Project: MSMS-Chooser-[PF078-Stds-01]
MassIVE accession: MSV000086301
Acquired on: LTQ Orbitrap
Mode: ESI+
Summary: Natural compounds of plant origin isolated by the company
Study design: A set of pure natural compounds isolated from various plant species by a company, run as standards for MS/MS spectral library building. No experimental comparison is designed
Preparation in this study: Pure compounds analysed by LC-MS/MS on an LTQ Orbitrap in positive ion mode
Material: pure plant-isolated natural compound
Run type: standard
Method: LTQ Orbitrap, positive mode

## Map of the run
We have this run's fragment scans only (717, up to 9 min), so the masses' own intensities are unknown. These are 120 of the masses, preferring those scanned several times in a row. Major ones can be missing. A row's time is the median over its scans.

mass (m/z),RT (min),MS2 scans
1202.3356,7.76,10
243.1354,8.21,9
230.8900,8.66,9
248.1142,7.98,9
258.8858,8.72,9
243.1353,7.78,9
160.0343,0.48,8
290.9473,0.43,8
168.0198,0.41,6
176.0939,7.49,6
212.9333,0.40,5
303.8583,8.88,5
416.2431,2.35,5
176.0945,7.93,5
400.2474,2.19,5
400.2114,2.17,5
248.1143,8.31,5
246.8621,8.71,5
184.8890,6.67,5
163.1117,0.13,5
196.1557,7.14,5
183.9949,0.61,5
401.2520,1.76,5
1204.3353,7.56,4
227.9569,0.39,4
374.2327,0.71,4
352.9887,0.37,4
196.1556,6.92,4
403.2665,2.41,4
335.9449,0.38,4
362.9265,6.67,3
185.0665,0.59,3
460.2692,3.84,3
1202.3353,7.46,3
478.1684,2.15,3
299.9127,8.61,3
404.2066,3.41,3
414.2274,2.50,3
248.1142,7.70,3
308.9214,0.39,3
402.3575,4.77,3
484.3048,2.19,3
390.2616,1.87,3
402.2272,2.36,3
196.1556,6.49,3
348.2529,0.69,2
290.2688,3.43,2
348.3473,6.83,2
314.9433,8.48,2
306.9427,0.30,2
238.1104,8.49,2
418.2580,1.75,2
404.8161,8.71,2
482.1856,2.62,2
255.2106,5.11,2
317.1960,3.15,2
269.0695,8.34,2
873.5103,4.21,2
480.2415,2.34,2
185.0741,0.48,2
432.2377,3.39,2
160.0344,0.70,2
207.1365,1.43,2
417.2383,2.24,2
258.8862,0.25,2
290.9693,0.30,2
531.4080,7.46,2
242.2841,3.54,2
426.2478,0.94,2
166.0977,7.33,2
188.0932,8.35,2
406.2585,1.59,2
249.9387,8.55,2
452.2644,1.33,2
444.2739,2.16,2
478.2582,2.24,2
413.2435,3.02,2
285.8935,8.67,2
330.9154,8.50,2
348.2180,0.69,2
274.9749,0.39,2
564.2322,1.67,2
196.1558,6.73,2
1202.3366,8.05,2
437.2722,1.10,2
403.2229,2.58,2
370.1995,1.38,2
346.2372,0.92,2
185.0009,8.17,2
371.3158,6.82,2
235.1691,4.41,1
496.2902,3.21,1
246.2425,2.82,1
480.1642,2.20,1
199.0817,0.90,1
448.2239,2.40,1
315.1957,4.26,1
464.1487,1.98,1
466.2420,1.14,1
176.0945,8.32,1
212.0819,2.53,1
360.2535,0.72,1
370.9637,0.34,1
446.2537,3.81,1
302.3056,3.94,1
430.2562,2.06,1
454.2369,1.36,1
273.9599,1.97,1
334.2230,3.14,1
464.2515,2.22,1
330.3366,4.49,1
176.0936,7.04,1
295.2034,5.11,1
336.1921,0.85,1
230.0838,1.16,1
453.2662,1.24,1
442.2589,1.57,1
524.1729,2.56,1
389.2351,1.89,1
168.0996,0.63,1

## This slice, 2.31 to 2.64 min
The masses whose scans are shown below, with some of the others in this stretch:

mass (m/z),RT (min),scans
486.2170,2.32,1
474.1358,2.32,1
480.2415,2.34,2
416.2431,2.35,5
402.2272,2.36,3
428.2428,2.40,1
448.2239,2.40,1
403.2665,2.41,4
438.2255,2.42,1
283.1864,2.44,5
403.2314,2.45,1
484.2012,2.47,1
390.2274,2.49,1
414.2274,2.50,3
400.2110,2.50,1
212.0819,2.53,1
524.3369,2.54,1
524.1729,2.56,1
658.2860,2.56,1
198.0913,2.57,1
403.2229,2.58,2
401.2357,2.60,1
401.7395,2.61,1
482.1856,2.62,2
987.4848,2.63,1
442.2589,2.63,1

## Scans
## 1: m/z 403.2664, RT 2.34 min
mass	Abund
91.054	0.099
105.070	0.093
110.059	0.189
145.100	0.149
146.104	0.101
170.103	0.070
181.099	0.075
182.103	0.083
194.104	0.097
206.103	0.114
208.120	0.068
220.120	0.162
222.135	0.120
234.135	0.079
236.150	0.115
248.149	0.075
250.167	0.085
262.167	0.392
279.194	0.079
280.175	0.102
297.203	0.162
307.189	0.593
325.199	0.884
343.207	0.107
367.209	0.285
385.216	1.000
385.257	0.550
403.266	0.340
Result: Ion formula probably C24H36NO4+. The selected precursor is its M+1 isotope peak.

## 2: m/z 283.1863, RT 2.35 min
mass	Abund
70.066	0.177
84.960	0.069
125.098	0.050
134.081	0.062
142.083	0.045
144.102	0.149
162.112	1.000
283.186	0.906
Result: [M+H]+ of C11H26N2O6, probably Bis-tris propane, OCC(CO)(CO)NCCCNC(CO)(CO)CO. Class: Organonitrogen compounds.
Candidates for C11H26N2O6 [M+H]+, with the chance of each:
Bis-tris propane, OCC(CO)(CO)NCCCNC(CO)(CO)CO, p=0.72
none of these, p=0.28
Fragment ions:
70.066 C4H8N+
134.081 C5H12NO3+ (piece *CNC(CO)(CO)CO)
144.102 C7H14NO2+
162.112 C7H16NO3+ (piece *CCCNC(CO)(CO)CO)
283.186 precursor

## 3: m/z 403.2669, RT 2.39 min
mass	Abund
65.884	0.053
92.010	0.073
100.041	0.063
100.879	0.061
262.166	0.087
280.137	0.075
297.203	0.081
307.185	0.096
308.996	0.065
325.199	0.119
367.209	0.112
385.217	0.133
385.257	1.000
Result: Ion formula C24H36NO4+; adduct and structure open. The selected precursor is its M+1 isotope peak.

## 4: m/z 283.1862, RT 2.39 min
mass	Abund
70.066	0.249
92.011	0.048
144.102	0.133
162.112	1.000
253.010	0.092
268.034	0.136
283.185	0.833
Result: [M+H]+ of C11H26N2O6, probably Bis-tris propane, OCC(CO)(CO)NCCCNC(CO)(CO)CO. Class: Organonitrogen compounds.
Candidates for C11H26N2O6 [M+H]+, with the chance of each:
Bis-tris propane, OCC(CO)(CO)NCCCNC(CO)(CO)CO, p=0.72
none of these, p=0.28
Fragment ions:
70.066 C4H8N+
144.102 C7H14NO2+
162.112 C7H16NO3+ (piece *CCCNC(CO)(CO)CO)
283.185 precursor

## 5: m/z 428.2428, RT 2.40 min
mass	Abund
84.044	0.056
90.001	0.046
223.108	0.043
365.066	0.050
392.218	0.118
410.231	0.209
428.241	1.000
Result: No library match. Formula: undetermined. Precursor loses H2O to 410.231. By mass alone: 84.044 C4H6NO+. Possible markers: 84.044 (glutamate or glutamine fragment).

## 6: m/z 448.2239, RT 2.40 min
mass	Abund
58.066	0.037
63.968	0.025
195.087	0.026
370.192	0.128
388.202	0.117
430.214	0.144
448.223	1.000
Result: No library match. Formula: undetermined. Precursor loses H2O to 430.214, C2H4O2 to 388.202. By mass alone: 58.066 C3H8N+.

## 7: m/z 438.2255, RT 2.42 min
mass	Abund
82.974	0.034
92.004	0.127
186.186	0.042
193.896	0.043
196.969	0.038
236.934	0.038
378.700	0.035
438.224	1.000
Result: Ion formula C24H33NNaO5+; adduct and structure open. Another ion of the same compound would help confirm this.

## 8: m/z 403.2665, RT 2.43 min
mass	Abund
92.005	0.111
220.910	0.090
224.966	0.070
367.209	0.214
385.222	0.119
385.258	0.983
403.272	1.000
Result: Ion formula C24H36NO4+; adduct and structure open. The selected precursor is its M+1 isotope peak.

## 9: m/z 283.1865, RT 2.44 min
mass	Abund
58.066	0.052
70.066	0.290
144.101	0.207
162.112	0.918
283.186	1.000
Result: [M+H]+ of C11H26N2O6, probably Bis-tris propane, OCC(CO)(CO)NCCCNC(CO)(CO)CO. Class: Organonitrogen compounds.
Candidates for C11H26N2O6 [M+H]+, with the chance of each:
Bis-tris propane, OCC(CO)(CO)NCCCNC(CO)(CO)CO, p=0.73
none of these, p=0.27
Fragment ions:
58.066 C3H8N+
70.066 C4H8N+
144.101 C7H14NO2+
162.112 C7H16NO3+ (piece *CCCNC(CO)(CO)CO)
283.186 precursor

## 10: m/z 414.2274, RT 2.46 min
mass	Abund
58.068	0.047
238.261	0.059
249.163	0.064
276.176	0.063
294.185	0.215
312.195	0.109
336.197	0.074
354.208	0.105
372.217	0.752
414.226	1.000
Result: C24H32NO5+; most likely C24H31NO5 as [M+H]+. No structure assigned.
Fragment ions:
249.163 C19H21+
276.176 C20H22N+
294.185 C20H24NO+
312.195 C20H26NO2+
336.197 C22H26NO2+
354.208 C22H28NO3+
372.217 C22H30NO4+
414.226 precursor

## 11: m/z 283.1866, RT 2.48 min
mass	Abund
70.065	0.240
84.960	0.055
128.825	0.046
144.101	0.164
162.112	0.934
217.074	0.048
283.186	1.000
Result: [M+H]+ of C11H26N2O6, probably Bis-tris propane, OCC(CO)(CO)NCCCNC(CO)(CO)CO. Class: Organonitrogen compounds.
Candidates for C11H26N2O6 [M+H]+, with the chance of each:
Bis-tris propane, OCC(CO)(CO)NCCCNC(CO)(CO)CO, p=0.73
none of these, p=0.27
Fragment ions:
70.065 C4H8N+
144.101 C7H14NO2+
162.112 C7H16NO3+ (piece *CCCNC(CO)(CO)CO)
283.186 precursor

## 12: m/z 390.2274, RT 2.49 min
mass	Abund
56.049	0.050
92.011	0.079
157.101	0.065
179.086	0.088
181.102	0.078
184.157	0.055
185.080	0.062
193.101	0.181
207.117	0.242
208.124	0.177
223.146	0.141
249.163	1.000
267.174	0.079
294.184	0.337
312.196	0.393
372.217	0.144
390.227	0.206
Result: Ion formula probably C22H32NO5+.
Fragment ions:
56.049 C3H6N+
157.101 C12H13+
179.086 C14H11+
181.102 C14H13+
185.080 C9H13O4+
193.101 C15H13+
207.117 C16H15+
208.124 C16H16+•
249.163 C19H21+
267.174 C19H23O+
294.184 C20H24NO+
312.196 C20H26NO2+
372.217 C22H30NO4+
390.227 precursor

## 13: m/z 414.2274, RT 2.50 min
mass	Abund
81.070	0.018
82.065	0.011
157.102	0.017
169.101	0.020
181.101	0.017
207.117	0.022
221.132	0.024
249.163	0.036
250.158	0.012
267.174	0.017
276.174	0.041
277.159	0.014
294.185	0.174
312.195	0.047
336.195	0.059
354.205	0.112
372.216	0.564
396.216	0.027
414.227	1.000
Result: C24H32NO5+; most likely C24H31NO5 as [M+H]+. No structure assigned.
Fragment ions:
221.132 C17H17+
249.163 C19H21+
276.174 C20H22N+
294.185 C20H24NO+
312.195 C20H26NO2+
336.195 C22H26NO2+
354.205 C22H28NO3+
372.216 C22H30NO4+
396.216 C24H30NO4+
414.227 precursor

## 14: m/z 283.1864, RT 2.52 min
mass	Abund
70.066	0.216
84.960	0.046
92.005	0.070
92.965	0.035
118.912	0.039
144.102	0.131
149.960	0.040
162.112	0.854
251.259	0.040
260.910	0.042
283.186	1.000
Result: [M+H]+ of C11H26N2O6, probably Bis-tris propane, OCC(CO)(CO)NCCCNC(CO)(CO)CO. Class: Organonitrogen compounds.
Candidates for C11H26N2O6 [M+H]+, with the chance of each:
Bis-tris propane, OCC(CO)(CO)NCCCNC(CO)(CO)CO, p=0.71
none of these, p=0.29
Fragment ions:
70.066 C4H8N+
144.102 C7H14NO2+
162.112 C7H16NO3+ (piece *CCCNC(CO)(CO)CO)
283.186 precursor

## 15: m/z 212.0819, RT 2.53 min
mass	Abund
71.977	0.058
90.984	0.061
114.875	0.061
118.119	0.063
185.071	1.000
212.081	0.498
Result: C12H10N3O+; most likely C12H9N3O as [M+H]+. No structure assigned.
Fragment ions:
185.071 C11H9N2O+
212.081 precursor

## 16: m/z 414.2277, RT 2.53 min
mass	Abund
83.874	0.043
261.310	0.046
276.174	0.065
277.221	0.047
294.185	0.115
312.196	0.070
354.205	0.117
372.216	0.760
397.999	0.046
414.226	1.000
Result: C24H32NO5+; most likely C24H31NO5 as [M+H]+. No structure assigned.
Fragment ions:
276.174 C20H22N+
294.185 C20H24NO+
312.196 C20H26NO2+
354.205 C22H28NO3+
372.216 C22H30NO4+
414.226 precursor

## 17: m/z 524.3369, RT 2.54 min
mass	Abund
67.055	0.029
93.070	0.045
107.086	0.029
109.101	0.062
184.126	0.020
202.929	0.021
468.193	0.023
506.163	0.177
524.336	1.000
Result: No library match. Formula: undetermined. By mass alone: 109.101 C8H13+, 107.086 C8H11+, 93.070 C7H9+, 67.055 C5H7+.

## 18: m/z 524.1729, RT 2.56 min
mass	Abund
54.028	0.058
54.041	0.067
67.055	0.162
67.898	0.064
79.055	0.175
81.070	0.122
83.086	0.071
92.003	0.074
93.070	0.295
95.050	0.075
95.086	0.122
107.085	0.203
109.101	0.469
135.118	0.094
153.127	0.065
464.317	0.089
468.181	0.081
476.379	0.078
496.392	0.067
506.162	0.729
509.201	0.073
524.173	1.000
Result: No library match. Candidate ion formulas, none certain: C31H26NO7+ 0.53; C19H30N3O14+ 0.29; C17H35NO15P+ 0.09. Under C31H26NO7+: assigned ions: 506.162 C31H24NO6+, 468.181 C29H26NO5+, 135.118 C10H15+, 109.101 C8H13+, 107.085 C8H11+, 95.086 C7H11+, 93.070 C7H9+, 83.086 C6H11+, 81.070 C6H9+, 79.055 C6H7+, 67.055 C5H7+. Precursor loses H2O to 506.162.

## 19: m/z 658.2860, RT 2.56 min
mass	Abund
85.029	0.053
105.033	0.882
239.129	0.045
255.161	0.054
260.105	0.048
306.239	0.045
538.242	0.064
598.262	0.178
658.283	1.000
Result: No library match. Candidate ion formulas, none certain: C34H44NO12+ 0.19. Precursor loses C2H4O2 to 598.262. By mass alone: 85.029 C4H5O2+.

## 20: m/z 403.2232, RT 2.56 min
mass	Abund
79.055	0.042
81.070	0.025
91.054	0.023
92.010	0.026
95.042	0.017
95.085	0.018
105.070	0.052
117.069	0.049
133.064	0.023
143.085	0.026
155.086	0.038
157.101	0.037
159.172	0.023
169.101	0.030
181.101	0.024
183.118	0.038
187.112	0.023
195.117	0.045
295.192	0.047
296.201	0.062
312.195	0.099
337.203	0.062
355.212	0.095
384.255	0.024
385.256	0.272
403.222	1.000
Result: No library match. Formula: undetermined. By mass alone: 169.101 C13H13+, 157.101 C12H13+, 155.086 C12H11+, 143.085 C11H11+, 117.069 C9H9+, 105.070 C8H9+, 95.085 C7H11+, 91.054 C7H7+, 81.070 C6H9+, 79.055 C6H7+.

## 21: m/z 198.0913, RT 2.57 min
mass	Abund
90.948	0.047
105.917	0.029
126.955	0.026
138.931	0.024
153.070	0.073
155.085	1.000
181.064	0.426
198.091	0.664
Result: Ion formula C13H12NO+; adduct and structure open. Class: Benzene and substituted derivatives.
Fragment ions:
153.070 C12H9+
155.085 C12H11+
181.064 C13H9O+
198.091 precursor

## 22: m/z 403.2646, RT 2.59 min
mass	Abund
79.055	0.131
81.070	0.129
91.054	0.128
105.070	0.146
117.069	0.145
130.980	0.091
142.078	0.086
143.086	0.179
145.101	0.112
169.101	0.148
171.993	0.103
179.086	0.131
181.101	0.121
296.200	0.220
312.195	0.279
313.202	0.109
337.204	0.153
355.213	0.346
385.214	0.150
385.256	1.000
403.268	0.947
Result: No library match. Formula: undetermined. By mass alone: 169.101 C13H13+, 145.101 C11H13+, 143.086 C11H11+, 117.069 C9H9+, 105.070 C8H9+, 91.054 C7H7+, 81.070 C6H9+, 79.055 C6H7+.

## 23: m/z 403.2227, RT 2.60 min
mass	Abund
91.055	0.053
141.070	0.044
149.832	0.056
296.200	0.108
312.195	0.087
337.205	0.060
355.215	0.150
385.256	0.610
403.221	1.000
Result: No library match. Formula: undetermined. By mass alone: 141.070 C11H9+, 91.055 C7H7+.

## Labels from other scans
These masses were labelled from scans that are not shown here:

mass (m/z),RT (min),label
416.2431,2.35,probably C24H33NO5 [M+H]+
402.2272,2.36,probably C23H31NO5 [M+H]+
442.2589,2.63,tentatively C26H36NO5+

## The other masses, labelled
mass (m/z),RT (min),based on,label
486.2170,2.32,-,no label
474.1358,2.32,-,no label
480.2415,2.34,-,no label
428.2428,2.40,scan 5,no label
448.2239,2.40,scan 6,no label
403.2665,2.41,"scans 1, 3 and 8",perhaps an isotope peak of C24H36NO4+
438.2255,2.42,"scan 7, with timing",probably [M+Na]+ of the molecule that gives 416.2431 (C24H33NO5)
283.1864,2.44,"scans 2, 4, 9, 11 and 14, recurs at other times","likely Bis-tris propane, C11H26N2O6 [M+H]+, usually a lab contaminant (perhaps background, or a peak's tail)"
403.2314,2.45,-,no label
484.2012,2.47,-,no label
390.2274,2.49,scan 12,tentatively C22H32NO5+
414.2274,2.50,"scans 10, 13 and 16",probably C24H31NO5 [M+H]+
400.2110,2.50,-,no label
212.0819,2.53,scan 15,probably C12H9N3O [M+H]+
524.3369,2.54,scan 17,no label
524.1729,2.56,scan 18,no label
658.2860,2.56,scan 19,no label
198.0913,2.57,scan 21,C13H12NO+
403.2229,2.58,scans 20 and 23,no label
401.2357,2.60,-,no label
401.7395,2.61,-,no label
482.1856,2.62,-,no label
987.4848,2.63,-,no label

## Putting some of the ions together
- At 2.35 min, 2 masses probably come from one molecule, C24H33NO5: 416.2431 [M+H]+ and 438.2255 [M+Na]+.